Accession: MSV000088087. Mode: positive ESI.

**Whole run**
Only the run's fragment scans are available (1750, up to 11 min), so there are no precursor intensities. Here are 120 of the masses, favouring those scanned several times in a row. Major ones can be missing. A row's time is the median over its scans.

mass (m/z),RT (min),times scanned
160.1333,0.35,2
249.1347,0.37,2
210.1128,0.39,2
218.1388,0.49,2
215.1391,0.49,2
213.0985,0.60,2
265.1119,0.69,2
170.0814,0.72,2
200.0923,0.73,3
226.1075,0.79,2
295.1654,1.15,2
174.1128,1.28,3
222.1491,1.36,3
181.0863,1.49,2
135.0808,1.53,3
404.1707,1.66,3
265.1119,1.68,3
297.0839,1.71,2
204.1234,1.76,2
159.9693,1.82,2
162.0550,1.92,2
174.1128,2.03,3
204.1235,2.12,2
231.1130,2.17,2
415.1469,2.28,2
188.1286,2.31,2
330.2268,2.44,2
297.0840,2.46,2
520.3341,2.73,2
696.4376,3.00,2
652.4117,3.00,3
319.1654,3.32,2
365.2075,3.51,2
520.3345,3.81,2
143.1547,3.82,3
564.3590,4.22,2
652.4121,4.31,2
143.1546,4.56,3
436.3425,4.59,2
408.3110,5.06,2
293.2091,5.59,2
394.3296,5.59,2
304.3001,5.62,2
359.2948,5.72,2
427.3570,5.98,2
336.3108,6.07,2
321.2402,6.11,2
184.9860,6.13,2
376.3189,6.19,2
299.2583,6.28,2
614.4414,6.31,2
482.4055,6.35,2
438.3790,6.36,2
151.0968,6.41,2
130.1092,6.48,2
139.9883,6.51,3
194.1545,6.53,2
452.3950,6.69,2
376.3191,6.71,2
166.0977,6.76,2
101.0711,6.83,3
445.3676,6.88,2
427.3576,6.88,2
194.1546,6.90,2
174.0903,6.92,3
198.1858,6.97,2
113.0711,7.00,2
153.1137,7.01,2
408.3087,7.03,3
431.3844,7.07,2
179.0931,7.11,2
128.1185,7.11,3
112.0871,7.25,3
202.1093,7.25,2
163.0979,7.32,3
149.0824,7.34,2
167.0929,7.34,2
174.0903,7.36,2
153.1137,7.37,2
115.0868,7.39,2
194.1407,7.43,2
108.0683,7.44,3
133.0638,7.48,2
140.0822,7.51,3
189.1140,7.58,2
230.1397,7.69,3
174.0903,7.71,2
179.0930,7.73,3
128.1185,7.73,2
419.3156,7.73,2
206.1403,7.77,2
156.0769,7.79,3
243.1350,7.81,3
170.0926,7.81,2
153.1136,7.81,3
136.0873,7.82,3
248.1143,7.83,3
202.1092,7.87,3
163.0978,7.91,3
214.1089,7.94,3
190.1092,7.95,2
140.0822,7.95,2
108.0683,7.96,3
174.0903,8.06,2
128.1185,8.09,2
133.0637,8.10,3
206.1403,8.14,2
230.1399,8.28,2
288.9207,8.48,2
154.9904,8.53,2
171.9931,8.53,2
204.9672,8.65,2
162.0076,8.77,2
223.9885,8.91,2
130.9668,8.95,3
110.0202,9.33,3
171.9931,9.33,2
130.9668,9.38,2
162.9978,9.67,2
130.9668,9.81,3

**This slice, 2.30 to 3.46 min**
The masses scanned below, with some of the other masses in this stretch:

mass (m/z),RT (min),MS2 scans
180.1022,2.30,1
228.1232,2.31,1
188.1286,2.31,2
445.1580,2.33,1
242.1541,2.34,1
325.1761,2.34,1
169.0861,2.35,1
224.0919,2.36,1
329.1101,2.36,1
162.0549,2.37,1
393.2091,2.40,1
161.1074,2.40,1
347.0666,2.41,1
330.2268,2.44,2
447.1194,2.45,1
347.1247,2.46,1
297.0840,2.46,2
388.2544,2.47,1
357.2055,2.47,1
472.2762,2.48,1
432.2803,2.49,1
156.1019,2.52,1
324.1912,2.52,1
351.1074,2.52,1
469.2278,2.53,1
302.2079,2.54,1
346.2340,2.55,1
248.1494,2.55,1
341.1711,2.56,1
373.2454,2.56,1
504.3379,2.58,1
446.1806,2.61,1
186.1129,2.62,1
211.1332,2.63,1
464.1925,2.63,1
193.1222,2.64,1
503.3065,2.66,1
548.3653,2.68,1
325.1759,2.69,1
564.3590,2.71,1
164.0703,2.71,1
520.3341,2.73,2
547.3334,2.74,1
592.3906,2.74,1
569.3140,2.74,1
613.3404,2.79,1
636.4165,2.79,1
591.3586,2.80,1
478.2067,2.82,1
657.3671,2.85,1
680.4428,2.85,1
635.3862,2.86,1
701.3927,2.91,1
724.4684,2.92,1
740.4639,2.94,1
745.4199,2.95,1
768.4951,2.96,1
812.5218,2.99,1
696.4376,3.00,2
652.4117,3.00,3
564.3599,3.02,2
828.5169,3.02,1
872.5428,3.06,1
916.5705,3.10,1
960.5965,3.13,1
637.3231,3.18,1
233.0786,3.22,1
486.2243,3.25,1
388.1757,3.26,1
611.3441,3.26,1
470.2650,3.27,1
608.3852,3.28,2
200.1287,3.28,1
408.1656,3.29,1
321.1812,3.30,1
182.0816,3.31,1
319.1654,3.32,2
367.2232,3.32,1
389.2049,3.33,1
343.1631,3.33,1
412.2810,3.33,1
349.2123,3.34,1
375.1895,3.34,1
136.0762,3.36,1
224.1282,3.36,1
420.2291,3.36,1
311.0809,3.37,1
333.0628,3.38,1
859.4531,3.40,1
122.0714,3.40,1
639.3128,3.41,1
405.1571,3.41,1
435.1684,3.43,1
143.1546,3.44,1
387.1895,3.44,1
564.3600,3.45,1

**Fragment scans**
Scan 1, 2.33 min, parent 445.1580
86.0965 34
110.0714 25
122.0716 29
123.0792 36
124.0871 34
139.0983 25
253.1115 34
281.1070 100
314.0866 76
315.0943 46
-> Low-mass fragments fit 139.0983 C6H11N4+, 124.0871 C6H10N3+, 122.0716 C6H8N3+, 110.0714 C5H8N3+, 86.0965 C5H12N+. Commonly read as 110.0714 (histidine immonium), 86.0965 (leucine or isoleucine immonium), though other structures fit. Candidate ion formulas, none certain: C18H29N4O5S2+ 0.15.

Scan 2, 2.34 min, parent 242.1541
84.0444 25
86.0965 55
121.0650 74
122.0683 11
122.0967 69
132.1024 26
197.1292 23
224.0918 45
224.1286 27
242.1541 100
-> Ion formula C16H20NO+; adduct and structure open.
Annotated peaks:
242.1541 C16H20NO+ precursor
122.0967 C8H12N+
121.0650 C8H9O+
86.0965 C5H12N+
84.0444 C4H6NO+

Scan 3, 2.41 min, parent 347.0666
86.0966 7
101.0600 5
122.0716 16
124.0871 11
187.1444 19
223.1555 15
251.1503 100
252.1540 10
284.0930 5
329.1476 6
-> Low-mass fragments fit 124.0871 C6H10N3+, 122.0716 C6H8N3+, 101.0600 C5H9O2+, 86.0966 C5H12N+.

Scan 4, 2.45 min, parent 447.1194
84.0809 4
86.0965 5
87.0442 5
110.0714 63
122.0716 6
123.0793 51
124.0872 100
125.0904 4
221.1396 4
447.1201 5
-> Low-mass fragments fit 124.0872 C6H10N3+, 122.0716 C6H8N3+, 110.0714 C5H8N3+, 87.0442 C4H7O2+, 86.0965 C5H12N+. Commonly read as 110.0714 (histidine immonium), though other structures fit.

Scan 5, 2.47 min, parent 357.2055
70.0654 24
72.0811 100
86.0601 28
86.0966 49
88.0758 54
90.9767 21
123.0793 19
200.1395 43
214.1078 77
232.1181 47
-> Low-mass fragments fit 88.0758 C4H10NO+, 86.0966 C5H12N+, 86.0601 C4H8NO+, 72.0811 C4H10N+, 70.0654 C4H8N+. Commonly read as 86.0966 (leucine or isoleucine immonium), 70.0654 (proline immonium), though other structures fit.

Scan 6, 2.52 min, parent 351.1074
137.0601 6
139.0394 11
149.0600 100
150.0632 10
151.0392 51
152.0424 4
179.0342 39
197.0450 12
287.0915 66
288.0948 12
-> Ion formula probably C17H19O8+.
Annotated peaks:
287.0915 C16H15O5+ (CH2O2 + H2O lost)
197.0450 C9H9O5+
179.0342 C9H7O4+
151.0392 C8H7O3+
149.0600 C9H9O2+
139.0394 C7H7O3+
137.0601 C8H9O2+

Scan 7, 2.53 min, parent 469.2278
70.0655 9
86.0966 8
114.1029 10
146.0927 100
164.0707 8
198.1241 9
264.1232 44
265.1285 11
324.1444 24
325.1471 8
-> Low-mass fragments fit 146.0927 C5H12N3O2+, 114.1029 C5H12N3+, 86.0966 C5H12N+, 70.0655 C4H8N+.

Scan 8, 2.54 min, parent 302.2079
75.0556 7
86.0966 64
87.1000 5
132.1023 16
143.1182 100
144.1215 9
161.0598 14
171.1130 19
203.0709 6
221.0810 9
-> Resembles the [M+H]+ spectrum of ValylIsoleucine (CCC(C)C(NC(=O)C(N)C(C)C)C(=O)O, m/z 231.1703); the precursor differs by +C3H5NO. Likely C14H27N3O4, observed as [M+H]+. The formula is firmer than the structure.
Annotated peaks:
143.1182 C7H15N2O+
132.1023 C6H14NO2+
86.0966 C5H12N+

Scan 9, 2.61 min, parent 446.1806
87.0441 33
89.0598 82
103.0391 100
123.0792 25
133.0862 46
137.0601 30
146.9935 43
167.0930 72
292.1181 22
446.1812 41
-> Ion formula probably C23H28NO8+. Another ion of the same compound would help confirm this.
Annotated peaks:
446.1812 C23H28NO8+ precursor
292.1181 C15H18NO5+
146.9935 C4H3O6+
137.0601 C8H9O2+
133.0862 C6H13O3+
103.0391 C4H7O3+
89.0598 C4H9O2+
87.0441 C4H7O2+

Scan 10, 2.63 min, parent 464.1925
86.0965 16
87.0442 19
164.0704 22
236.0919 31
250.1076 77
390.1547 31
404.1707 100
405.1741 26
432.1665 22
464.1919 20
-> C23H30NO9+; most likely C23H29NO9 as [M+H]+. No structure assigned.
Annotated peaks:
464.1919 C23H30NO9+ precursor
432.1665 C22H26NO8+ (CH4O lost)
404.1707 C21H26NO7+ (C2H4O2 lost)
390.1547 C20H24NO7+ (C3H6O2 lost)
250.1076 C13H16NO4+
236.0919 C12H14NO4+
164.0704 C9H10NO2+
87.0442 C4H7O2+
86.0965 C5H12N+

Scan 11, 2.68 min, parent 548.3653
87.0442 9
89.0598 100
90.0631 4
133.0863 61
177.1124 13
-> C24H54NO12+; most likely C24H50O12 as [M+NH4]+. No structure assigned. Class: Organooxygen compounds.
Annotated peaks:
177.1124 C8H17O4+
133.0863 C6H13O3+
89.0598 C4H9O2+
87.0442 C4H7O2+
Structure candidates for C24H50O12 [M+NH4]+, most likely first:
CCOCCOCCOCCOCCOCCOCCOCCOCCOCCOCCOCCO (in silico) (0.13)
not listed (0.87)

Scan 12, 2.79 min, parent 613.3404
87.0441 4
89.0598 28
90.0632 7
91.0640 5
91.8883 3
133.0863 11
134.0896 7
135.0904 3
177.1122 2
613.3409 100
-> Best structure, with high confidence: HO-PEG13-OH, OCCOCCOCCOCCOCCOCCOCCOCCOCCOCCOCCOCCOCCO (C26H54O14, [M+Na]+). Class: Organooxygen compounds. Another ion of the same compound would help confirm this.
Annotated peaks:
613.3409 C26H54NaO14+ precursor
177.1122 C8H17O4+ (*CCOCCOCCOCCO)
133.0863 C6H13O3+ (*CCOCCOCCO)
89.0598 C4H9O2+ (*CCOCCO)
87.0441 C4H7O2+

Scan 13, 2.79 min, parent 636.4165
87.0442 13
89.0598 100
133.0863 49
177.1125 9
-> C28H62NO14+; most likely C28H58O14 as [M+NH4]+. No structure assigned. Class: Organooxygen compounds.
Annotated peaks:
177.1125 C8H17O4+
133.0863 C6H13O3+
89.0598 C4H9O2+
87.0442 C4H7O2+
Structure candidates for C28H58O14 [M+NH4]+, most likely first:
CCOCCOCCOCCOCCOCCOCCOCCOCCOCCOCCOCCOCCOCCO (0.19)
OCCOCCOCCOCCOCCOCCOCCCCOCCOCCOCCOCCOCCOCCO (in silico) (0.13)
not listed (0.68)

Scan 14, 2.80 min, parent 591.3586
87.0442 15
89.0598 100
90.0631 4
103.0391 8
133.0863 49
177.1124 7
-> Elutes with scan 12, and together they fit one molecule, C26H54O14, as [M+Na]+ there and [M+H]+ here. C26H54O14, seen as [M+H]+. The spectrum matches HO-PEG13-OH, OCCOCCOCCOCCOCCOCCOCCOCCOCCOCCOCCOCCOCCO (MSI level 2).
Annotated peaks:
177.1124 C8H17O4+ (*CCOCCOCCOCCO)
133.0863 C6H13O3+ (*CCOCCOCCO)
89.0598 C4H9O2+ (*CCOCCO)
87.0442 C4H7O2+

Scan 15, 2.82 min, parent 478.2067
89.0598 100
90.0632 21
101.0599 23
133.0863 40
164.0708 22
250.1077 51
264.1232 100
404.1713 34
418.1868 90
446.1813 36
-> Precursor loses CH4O to 446.1813, C2H4O2 to 418.1868. Low-mass fragments fit 133.0863 C6H13O3+, 101.0599 C5H9O2+, 89.0598 C4H9O2+. Commonly read as 133.0863 (polyethylene glycol unit), 89.0598 (polyethylene glycol unit), though other structures fit. Candidate ion formulas, none certain: C24H32NO9+ 0.17.

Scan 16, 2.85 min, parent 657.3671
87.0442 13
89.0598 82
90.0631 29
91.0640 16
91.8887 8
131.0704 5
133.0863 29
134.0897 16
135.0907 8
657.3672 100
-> Likely HO-PEG14-OH, OCCOCCOCCOCCOCCOCCOCCOCCOCCOCCOCCOCCOCCOCCO (C28H58O15, [M+Na]+). Class: Organooxygen compounds. Another ion of the same compound would help confirm this.
Annotated peaks:
657.3672 C28H58NaO15+ precursor
133.0863 C6H13O3+ (*CCOCCOCCO)
131.0704 C6H11O3+
89.0598 C4H9O2+ (*CCOCCO)
87.0442 C4H7O2+

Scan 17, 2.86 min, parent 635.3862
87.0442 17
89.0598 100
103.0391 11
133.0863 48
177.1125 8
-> Elutes with scan 16, and together they fit one molecule, C28H58O15, as [M+Na]+ there and [M+H]+ here. Likely HO-PEG14-OH, OCCOCCOCCOCCOCCOCCOCCOCCOCCOCCOCCOCCOCCOCCO (C28H58O15, [M+H]+). Class: Organooxygen compounds.
Annotated peaks:
177.1125 C8H17O4+ (*CCOCCOCCOCCO)
133.0863 C6H13O3+ (*CCOCCOCCO)
103.0391 C4H7O3+
89.0598 C4H9O2+ (*CCOCCO)
87.0442 C4H7O2+
Structure candidates for C28H58O15 [M+H]+, most likely first:
HO-PEG14-OH, OCCOCCOCCOCCOCCOCCOCCOCCOCCOCCOCCOCCOCCOCCO (0.83)
not listed (0.17)

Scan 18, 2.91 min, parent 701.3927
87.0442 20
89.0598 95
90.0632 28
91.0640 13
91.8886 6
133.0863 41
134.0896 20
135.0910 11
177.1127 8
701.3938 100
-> Likely HO-PEG15-OH, OCCOCCOCCOCCOCCOCCOCCOCCOCCOCCOCCOCCOCCOCCOCCO (C30H62O16, [M+Na]+). Class: Organooxygen compounds. Another ion of the same compound would help confirm this.
Annotated peaks:
701.3938 C30H62NaO16+ precursor
177.1127 C8H17O4+ (*CCOCCOCCOCCO)
133.0863 C6H13O3+ (*CCOCCOCCO)
89.0598 C4H9O2+ (*CCOCCO)
87.0442 C4H7O2+

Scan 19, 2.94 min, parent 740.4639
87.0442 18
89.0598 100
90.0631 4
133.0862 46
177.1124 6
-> Likely HO-PEG16-OH, OCCOCCOCCOCCOCCOCCOCCOCCOCCOCCOCCOCCOCCOCCOCCOCCO (C32H66O17, [M+NH4]+). Class: Organooxygen compounds.
Annotated peaks:
177.1124 C8H17O4+ (*CCOCCOCCOCCO)
133.0862 C6H13O3+ (*CCOCCOCCO)
89.0598 C4H9O2+ (*CCOCCO)
87.0442 C4H7O2+
Structure candidates for C32H66O17 [M+NH4]+, most likely first:
HO-PEG16-OH, OCCOCCOCCOCCOCCOCCOCCOCCOCCOCCOCCOCCOCCOCCOCCOCCO (0.84)
not listed (0.16)

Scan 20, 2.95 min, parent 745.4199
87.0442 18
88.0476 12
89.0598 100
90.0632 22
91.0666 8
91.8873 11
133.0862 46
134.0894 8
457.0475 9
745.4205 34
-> Comes out with scan 19, and the two masses fit one molecule, C32H66O17, as [M+NH4]+ there and [M+Na]+ here. Likely HO-PEG16-OH, OCCOCCOCCOCCOCCOCCOCCOCCOCCOCCOCCOCCOCCOCCOCCOCCO (C32H66O17, [M+Na]+). Class: Organooxygen compounds. Another ion of the same compound would help confirm this.
Annotated peaks:
745.4205 C32H66NaO17+ precursor
133.0862 C6H13O3+ (*CCOCCOCCO)
89.0598 C4H9O2+ (*CCOCCO)
87.0442 C4H7O2+

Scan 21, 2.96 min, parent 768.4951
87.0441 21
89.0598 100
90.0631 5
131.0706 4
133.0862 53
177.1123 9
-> C34H74NO17+; most likely C34H70O17 as [M+NH4]+. No structure assigned. Class: Organooxygen compounds.
Annotated peaks:
177.1123 C8H17O4+
133.0862 C6H13O3+
131.0706 C6H11O3+
89.0598 C4H9O2+
87.0441 C4H7O2+
Structure candidates for C34H70O17 [M+NH4]+, most likely first:
CCOCCOCCOCCOCCOCCOCCOCCOCCOCCOCCOCCOCCOCCOCCOCCOCCO (in silico) (0.14)
not listed (0.86)

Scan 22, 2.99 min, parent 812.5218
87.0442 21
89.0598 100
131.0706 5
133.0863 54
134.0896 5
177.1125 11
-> C36H78NO18+; most likely C36H74O18 as [M+NH4]+. No structure assigned. Class: Organooxygen compounds.
Annotated peaks:
177.1125 C8H17O4+
133.0863 C6H13O3+
131.0706 C6H11O3+
89.0598 C4H9O2+
87.0442 C4H7O2+

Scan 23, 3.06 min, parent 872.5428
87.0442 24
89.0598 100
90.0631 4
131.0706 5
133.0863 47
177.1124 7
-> Likely OCCOCCOCCOCCOCCOCCOCCOCCOCCOCCOCCOCCOCCOCCOCCOCCOCCOCCOCCO (C38H78O20, [M+NH4]+). Class: Organooxygen compounds.
Annotated peaks:
177.1124 C8H17O4+ (*CCOCCOCCOCCO)
133.0863 C6H13O3+ (*CCOCCOCCO)
131.0706 C6H11O3+
89.0598 C4H9O2+ (*CCOCCO)
87.0442 C4H7O2+
Structure candidates for C38H78O20 [M+NH4]+, most likely first:
OCCOCCOCCOCCOCCOCCOCCOCCOCCOCCOCCOCCOCCOCCOCCOCCOCCOCCOCCO (0.73)
not listed (0.27)

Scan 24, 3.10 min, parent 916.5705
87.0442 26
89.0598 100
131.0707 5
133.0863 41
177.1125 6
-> Likely OCCOCCOCCOCCOCCOCCOCCOCCOCCOCCOCCOCCOCCOCCOCCOCCOCCOCCOCCOCCO (C40H82O21, [M+NH4]+). Class: Organooxygen compounds.
Annotated peaks:
177.1125 C8H17O4+ (*CCOCCOCCOCCO)
133.0863 C6H13O3+ (*CCOCCOCCO)
131.0707 C6H11O3+
89.0598 C4H9O2+ (*CCOCCO)
87.0442 C4H7O2+
Structure candidates for C40H82O21 [M+NH4]+, most likely first:
OCCOCCOCCOCCOCCOCCOCCOCCOCCOCCOCCOCCOCCOCCOCCOCCOCCOCCOCCOCCO (0.77)
not listed (0.23)

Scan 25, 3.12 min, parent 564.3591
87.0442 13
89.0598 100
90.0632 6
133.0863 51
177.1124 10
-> Tentative: dodecaethylene glycol (C24H50O13, [M+NH4]+), OCCOCCOCCOCCOCCOCCOCCOCCOCCOCCOCCOCCO, or a close isomer. (Organic oxygen compounds / Organooxygen compounds).
Annotated peaks:
177.1124 C8H17O4+
133.0863 C6H13O3+
89.0598 C4H9O2+
87.0442 C4H7O2+

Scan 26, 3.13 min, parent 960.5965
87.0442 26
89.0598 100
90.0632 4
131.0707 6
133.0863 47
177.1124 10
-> Likely OCCOCCOCCOCCOCCOCCOCCOCCOCCOCCOCCOCCOCCOCCOCCOCCOCCOCCOCCOCCOCCO (C42H86O22, [M+NH4]+). Class: Organooxygen compounds.
Annotated peaks:
177.1124 C8H17O4+ (*CCOCCOCCOCCO)
133.0863 C6H13O3+ (*CCOCCOCCO)
131.0707 C6H11O3+
89.0598 C4H9O2+ (*CCOCCO)
87.0442 C4H7O2+
Structure candidates for C42H86O22 [M+NH4]+, most likely first:
OCCOCCOCCOCCOCCOCCOCCOCCOCCOCCOCCOCCOCCOCCOCCOCCOCCOCCOCCOCCOCCO (0.77)
not listed (0.23)

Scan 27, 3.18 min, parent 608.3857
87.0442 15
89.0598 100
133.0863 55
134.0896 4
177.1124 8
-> Tentative: HO-PEG13-OH (C26H54O14, [M+NH4]+), O(CCOCCOCCO)CCOCCOCCOCCOCCOCCOCCOCCOCCOCCO, or a close isomer.
Annotated peaks:
177.1124 C8H17O4+
133.0863 C6H13O3+
89.0598 C4H9O2+
87.0442 C4H7O2+

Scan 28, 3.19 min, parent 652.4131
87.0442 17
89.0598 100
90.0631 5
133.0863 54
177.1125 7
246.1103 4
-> Tentative: HO-PEG14-OH (C28H58O15, [M+NH4]+), OCCOCCOCCOCCOCCOCCOCCOCCOCCOCCOCCOCCOCCOCCO, or a close isomer.
Annotated peaks:
177.1125 C8H17O4+
133.0863 C6H13O3+
89.0598 C4H9O2+
87.0442 C4H7O2+

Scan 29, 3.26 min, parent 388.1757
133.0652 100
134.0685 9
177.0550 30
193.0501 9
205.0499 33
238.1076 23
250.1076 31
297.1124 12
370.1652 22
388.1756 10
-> Ion formula probably C21H26NO6+.
Annotated peaks:
388.1756 C21H26NO6+ precursor
370.1652 C21H24NO5+ (H2O lost)
297.1124 C18H17O4+ (C3H9NO2 lost)
250.1076 C13H16NO4+
238.1076 C12H16NO4+
205.0499 C11H9O4+
193.0501 C10H9O4+
177.0550 C10H9O3+
133.0652 C9H9O+

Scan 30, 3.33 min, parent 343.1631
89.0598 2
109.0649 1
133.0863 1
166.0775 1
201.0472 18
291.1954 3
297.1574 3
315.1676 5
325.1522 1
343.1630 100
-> Ion formula probably C17H24N2NaO4+.

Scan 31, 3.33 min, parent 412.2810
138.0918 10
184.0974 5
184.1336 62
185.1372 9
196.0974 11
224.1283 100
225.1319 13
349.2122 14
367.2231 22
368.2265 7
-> C21H38N3O5+; most likely C21H34N2O5 as [M+NH4]+. No structure assigned.
Annotated peaks:
367.2231 C19H31N2O5+ (C2H7N lost)
349.2122 C19H29N2O4+
224.1283 C12H18NO3+
196.0974 C10H14NO3+
184.1336 C10H18NO2+
184.0974 C9H14NO3+
138.0918 C8H12NO+

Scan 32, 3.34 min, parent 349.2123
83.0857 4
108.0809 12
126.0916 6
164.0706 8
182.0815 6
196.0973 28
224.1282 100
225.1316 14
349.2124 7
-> Candidate ion formulas, none certain: C19H29N2O4+ 0.89. Top candidate: [M+H]+ of C19H28N2O4. If C19H29N2O4+: fragment formulas: 224.1282 C12H18NO3+, 196.0973 C10H14NO3+, 182.0815 C9H12NO3+, 164.0706 C9H10NO2+, 126.0916 C7H12NO+, 108.0809 C7H10N+, 83.0857 C6H11+.

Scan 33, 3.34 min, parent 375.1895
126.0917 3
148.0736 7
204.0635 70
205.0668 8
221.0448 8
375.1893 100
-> Ion formula probably C18H28N2NaO5+.
Annotated peaks:
375.1893 C18H28N2NaO5+ precursor
221.0448 C11H9O5+
204.0635 C9H11NNaO3+
148.0736 C7H11NNaO+
126.0917 C7H12NO+

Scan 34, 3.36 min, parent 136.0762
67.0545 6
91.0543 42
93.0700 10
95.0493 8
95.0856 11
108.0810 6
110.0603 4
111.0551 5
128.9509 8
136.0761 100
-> Ion formula C8H10NO+; adduct and structure open.
Annotated peaks:
136.0761 C8H10NO+ precursor
110.0603 C6H8NO+ (C2H2 lost)
108.0810 C7H10N+ (CO lost)
95.0493 C6H7O+ (C2H3N lost)
93.0700 C7H9+ (HNCO lost)
91.0543 C7H7+ (CH3NO lost)
67.0545 C5H7+ (C3H3NO lost)

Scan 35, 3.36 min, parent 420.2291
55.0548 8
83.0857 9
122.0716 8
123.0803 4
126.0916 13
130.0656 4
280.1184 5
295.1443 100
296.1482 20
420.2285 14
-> Ion formula probably C25H30N3O3+.
Annotated peaks:
420.2285 C25H30N3O3+ precursor
295.1443 C18H19N2O2+
130.0656 C9H8N+
126.0916 C7H12NO+
123.0803 C8H11O+
122.0716 C6H8N3+
83.0857 C6H11+
55.0548 C4H7+

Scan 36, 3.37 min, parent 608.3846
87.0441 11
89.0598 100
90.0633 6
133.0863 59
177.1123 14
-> Tentative: HO-PEG13-OH (C26H54O14, [M+NH4]+), OCCOCCOCCOCCOCCOCCOCCOCCOCCOCCOCCOCCOCCO, or a close isomer.
Annotated peaks:
177.1123 C8H17O4+
133.0863 C6H13O3+
89.0598 C4H9O2+
87.0441 C4H7O2+

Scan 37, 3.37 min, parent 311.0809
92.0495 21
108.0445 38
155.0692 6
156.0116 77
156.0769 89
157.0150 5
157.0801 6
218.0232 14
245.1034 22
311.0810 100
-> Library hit: Sulfadimethoxine; C12H14N4O4S; [M+H]+; COc1cc(NS(=O)(=O)c2ccc(N)cc2)nc(OC)n1. The spectrum does not separate it from Sulfadoxine (COc1ncnc(NS(=O)(=O)c2ccc(N)cc2)c1OC). Compound class: Benzene and substituted derivatives.
Annotated peaks:
311.0810 C12H15N4O4S+ precursor
245.1034 C12H13N4O2+ (H2O2S lost)
218.0232 C6H8N3O4S+ (C6H7N lost)
156.0769 C6H10N3O2+
156.0116 C6H6NO2S+
108.0445 C6H6NO+
92.0495 C6H6N+

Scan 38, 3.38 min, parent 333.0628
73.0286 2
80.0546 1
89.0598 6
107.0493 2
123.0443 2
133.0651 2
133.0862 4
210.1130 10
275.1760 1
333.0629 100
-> Appears at about the same time as scan 37, and together they fit one molecule, C12H14N4O4S, as [M+H]+ there and [M+Na]+ here. That would make the ion C12H14N4NaO4S+.

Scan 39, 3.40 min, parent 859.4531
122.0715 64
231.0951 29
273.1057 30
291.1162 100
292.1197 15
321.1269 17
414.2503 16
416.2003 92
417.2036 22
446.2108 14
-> Low-mass fragments fit 122.0715 C6H8N3+.

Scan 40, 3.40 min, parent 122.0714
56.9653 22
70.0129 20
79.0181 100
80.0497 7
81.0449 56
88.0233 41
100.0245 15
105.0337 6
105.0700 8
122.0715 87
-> Ion formula probably C6H8N3+. This spectrum alone may not be enough to confirm it. Some main peaks are unassigned, so the spectrum may be mixed.

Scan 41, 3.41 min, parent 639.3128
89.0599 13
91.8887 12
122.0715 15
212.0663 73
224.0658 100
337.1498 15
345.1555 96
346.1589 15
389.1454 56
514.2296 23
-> Low-mass fragments fit 122.0715 C6H8N3+, 89.0599 C4H9O2+.

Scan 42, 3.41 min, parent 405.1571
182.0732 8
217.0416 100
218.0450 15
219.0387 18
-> C21H26ClN2O4+; most likely C21H25ClN2O4 as [M+H]+. No structure assigned. Class: Benzene and substituted derivatives.
Annotated peaks:
217.0416 C13H10ClO+
182.0732 C10H13ClN+
Structure candidates for C21H25ClN2O4 [M+H]+, most likely first:
O=C(O)COCCN1CCN(C(c2ccc(Cl)cc2)c2cccc(O)c2)CC1 (in silico) (0.14)
O=C(O)COCCN1CCN(C(c2ccccc2)c2ccc(Cl)c(O)c2)CC1 (in silico) (0.08)
not listed (0.78)

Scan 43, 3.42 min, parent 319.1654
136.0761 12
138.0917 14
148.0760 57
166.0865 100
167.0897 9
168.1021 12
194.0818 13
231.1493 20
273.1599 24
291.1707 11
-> C17H23N2O4+; most likely C17H22N2O4 as [M+H]+. No structure assigned.
Annotated peaks:
291.1707 C16H23N2O3+ (CO lost)
273.1599 C16H21N2O2+ (CH2O2 lost)
231.1493 C14H19N2O+ (C3H4O3 lost)
194.0818 C10H12NO3+
168.1021 C9H14NO2+
166.0865 C9H12NO2+
148.0760 C9H10NO+
138.0917 C8H12NO+
136.0761 C8H10NO+

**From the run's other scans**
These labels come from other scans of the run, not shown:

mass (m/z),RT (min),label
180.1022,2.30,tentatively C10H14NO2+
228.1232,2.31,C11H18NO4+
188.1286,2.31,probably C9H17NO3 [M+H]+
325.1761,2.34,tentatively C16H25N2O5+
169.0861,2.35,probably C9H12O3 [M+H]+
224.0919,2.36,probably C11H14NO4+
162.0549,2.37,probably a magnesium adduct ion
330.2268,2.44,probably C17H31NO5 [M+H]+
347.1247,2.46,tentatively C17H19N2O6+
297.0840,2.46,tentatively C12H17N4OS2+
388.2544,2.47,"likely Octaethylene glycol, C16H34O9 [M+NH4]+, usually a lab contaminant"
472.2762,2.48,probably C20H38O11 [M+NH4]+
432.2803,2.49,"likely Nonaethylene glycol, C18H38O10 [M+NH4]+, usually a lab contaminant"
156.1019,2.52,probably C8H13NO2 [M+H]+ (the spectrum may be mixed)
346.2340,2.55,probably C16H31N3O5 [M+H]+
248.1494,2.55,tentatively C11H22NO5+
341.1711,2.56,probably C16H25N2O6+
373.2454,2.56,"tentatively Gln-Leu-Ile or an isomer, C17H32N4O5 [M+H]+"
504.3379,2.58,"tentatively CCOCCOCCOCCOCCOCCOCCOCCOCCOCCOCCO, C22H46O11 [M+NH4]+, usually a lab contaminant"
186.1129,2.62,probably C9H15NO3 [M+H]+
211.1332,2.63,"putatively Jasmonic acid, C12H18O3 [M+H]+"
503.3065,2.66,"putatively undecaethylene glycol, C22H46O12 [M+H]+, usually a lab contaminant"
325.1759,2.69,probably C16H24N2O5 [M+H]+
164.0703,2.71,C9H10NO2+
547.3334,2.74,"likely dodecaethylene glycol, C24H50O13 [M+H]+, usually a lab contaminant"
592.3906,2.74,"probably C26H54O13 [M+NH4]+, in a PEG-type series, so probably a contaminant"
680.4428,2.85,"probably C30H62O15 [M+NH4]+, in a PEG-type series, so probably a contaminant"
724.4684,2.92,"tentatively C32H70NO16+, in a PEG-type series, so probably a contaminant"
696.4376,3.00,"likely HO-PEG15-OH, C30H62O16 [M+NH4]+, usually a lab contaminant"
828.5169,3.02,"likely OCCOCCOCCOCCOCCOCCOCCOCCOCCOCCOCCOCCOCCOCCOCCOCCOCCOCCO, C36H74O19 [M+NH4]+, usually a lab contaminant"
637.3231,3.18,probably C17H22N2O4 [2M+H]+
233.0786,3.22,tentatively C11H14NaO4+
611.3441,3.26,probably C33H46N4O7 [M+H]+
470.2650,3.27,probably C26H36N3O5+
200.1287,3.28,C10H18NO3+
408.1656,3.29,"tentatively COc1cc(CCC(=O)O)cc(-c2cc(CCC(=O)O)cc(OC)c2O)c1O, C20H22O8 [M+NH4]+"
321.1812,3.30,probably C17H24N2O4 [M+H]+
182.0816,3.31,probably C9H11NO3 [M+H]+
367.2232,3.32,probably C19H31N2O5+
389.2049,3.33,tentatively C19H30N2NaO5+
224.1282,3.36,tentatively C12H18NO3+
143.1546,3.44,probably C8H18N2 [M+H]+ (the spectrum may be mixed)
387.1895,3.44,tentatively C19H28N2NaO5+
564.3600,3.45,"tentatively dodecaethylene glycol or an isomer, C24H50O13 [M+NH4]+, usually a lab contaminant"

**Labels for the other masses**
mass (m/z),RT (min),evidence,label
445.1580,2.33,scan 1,not assigned
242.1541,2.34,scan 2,C16H20NO+
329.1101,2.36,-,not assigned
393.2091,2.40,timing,"probably [M+Na]+ of the molecule that gives 388.2544 (likely Octaethylene glycol), usually a lab contaminant"
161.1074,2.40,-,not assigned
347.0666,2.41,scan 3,not assigned
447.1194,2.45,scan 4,not assigned
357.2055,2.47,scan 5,not assigned
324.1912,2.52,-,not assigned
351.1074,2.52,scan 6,tentatively C17H19O8+
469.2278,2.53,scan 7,not assigned
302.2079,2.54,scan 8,probably C14H27N3O4 [M+H]+
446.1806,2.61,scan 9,tentatively C23H28NO8+
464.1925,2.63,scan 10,probably C23H29NO9 [M+H]+
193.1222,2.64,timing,probably [M+H-H2O]+ of the molecule that gives 211.1332 (putatively Jasmonic acid)
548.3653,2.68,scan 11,"probably C24H50O12 [M+NH4]+, in a PEG-type series, so probably a contaminant"
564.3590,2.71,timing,"probably [M+NH4]+ of the molecule that gives 547.3334 (likely dodecaethylene glycol), usually a lab contaminant"
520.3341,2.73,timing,"probably [M+NH4]+ of the molecule that gives 503.3065 (putatively undecaethylene glycol), usually a lab contaminant"
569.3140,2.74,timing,"probably [M+Na]+ of the molecule that gives 547.3334 (likely dodecaethylene glycol), usually a lab contaminant"
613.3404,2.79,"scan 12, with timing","probably [M+Na]+ of the molecule that gives 591.3586 (putatively HO-PEG13-OH), usually a lab contaminant"
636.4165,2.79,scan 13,"probably C28H58O14 [M+NH4]+, in a PEG-type series, so probably a contaminant"
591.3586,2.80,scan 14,"putatively HO-PEG13-OH, C26H54O14 [M+H]+, usually a lab contaminant"
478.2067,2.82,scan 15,not assigned
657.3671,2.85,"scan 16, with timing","probably [M+Na]+ of the molecule that gives 635.3862 (likely HO-PEG14-OH), usually a lab contaminant"
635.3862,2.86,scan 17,"likely HO-PEG14-OH, C28H58O15 [M+H]+, usually a lab contaminant"
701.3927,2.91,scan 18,"likely HO-PEG15-OH, C30H62O16 [M+Na]+, usually a lab contaminant"
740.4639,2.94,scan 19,"likely HO-PEG16-OH, C32H66O17 [M+NH4]+, usually a lab contaminant"
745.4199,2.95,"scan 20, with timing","probably [M+Na]+ of the molecule that gives 740.4639 (likely HO-PEG16-OH), usually a lab contaminant"
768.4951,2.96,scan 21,"probably C34H70O17 [M+NH4]+, in a PEG-type series, so probably a contaminant"
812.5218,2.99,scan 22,"probably C36H74O18 [M+NH4]+, in a PEG-type series, so probably a contaminant"
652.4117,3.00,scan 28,"tentatively HO-PEG14-OH or an isomer, C28H58O15 [M+NH4]+, usually a lab contaminant"
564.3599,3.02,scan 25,"tentatively dodecaethylene glycol or an isomer, C24H50O13 [M+NH4]+, usually a lab contaminant"
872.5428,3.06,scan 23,"likely OCCOCCOCCOCCOCCOCCOCCOCCOCCOCCOCCOCCOCCOCCOCCOCCOCCOCCOCCO, C38H78O20 [M+NH4]+, usually a lab contaminant"
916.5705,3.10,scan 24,"likely OCCOCCOCCOCCOCCOCCOCCOCCOCCOCCOCCOCCOCCOCCOCCOCCOCCOCCOCCOCCO, C40H82O21 [M+NH4]+, usually a lab contaminant"
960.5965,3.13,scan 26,"likely OCCOCCOCCOCCOCCOCCOCCOCCOCCOCCOCCOCCOCCOCCOCCOCCOCCOCCOCCOCCOCCO, C42H86O22 [M+NH4]+, usually a lab contaminant"
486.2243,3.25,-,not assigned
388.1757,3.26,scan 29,tentatively C21H26NO6+
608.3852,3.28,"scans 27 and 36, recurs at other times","tentatively HO-PEG13-OH or an isomer, C26H54O14 [M+NH4]+, usually a lab contaminant (perhaps background, or a peak's tail)"
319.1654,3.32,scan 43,probably C17H22N2O4 [M+H]+
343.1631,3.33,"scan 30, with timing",probably [M+Na]+ of the molecule that gives 321.1812 (C17H24N2O4)
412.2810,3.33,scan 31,probably C21H34N2O5 [M+NH4]+
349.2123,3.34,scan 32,not assigned
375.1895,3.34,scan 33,tentatively C18H28N2NaO5+
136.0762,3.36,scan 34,C8H10NO+
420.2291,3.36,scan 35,tentatively C25H30N3O3+
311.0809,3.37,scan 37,"putatively Sulfadimethoxine or an isomer, C12H14N4O4S [M+H]+, often an added standard"
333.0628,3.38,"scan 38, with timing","probably [M+Na]+ of the molecule that gives 311.0809 (putatively Sulfadimethoxine or an isomer), often an added standard"
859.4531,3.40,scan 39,not assigned
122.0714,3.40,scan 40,tentatively C6H8N3+ (the spectrum may be mixed)
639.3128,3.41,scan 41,not assigned
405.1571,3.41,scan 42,probably C21H25ClN2O4 [M+H]+
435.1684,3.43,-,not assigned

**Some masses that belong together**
- At 2.47 min, 2 masses probably come from one molecule, likely Octaethylene glycol (C16H34O9), usually a lab contaminant: 388.2544 [M+NH4]+ and 393.2091 [M+Na]+.
- At 2.63 min, 2 masses probably come from one molecule, putatively Jasmonic acid (C12H18O3): 211.1332 [M+H]+ and 193.1222 [M+H-H2O]+.
- At 2.66 min, 2 masses probably come from one molecule, putatively undecaethylene glycol (C22H46O12), usually a lab contaminant: 503.3065 [M+H]+ and 520.3341 [M+NH4]+.
- At 2.74 min, 3 masses probably come from one molecule, likely dodecaethylene glycol (C24H50O13), usually a lab contaminant: 547.3334 [M+H]+, 569.3140 [M+Na]+ and 564.3590 [M+NH4]+.
- At 2.80 min, 2 masses probably come from one molecule, putatively HO-PEG13-OH (C26H54O14), usually a lab contaminant: 591.3586 [M+H]+ and 613.3404 [M+Na]+.
- At 2.86 min, 2 masses probably come from one molecule, likely HO-PEG14-OH (C28H58O15), usually a lab contaminant: 635.3862 [M+H]+ and 657.3671 [M+Na]+.
- At 2.94 min, 2 masses probably come from one molecule, likely HO-PEG16-OH (C32H66O17), usually a lab contaminant: 740.4639 [M+NH4]+ and 745.4199 [M+Na]+.
- At 3.30 min, 2 masses probably come from one molecule, C17H24N2O4: 321.1812 [M+H]+ and 343.1631 [M+Na]+.
- At 3.37 min, 2 masses probably come from one molecule, putatively Sulfadimethoxine or an isomer (C12H14N4O4S), often an added standard: 311.0809 [M+H]+ and 333.0628 [M+Na]+.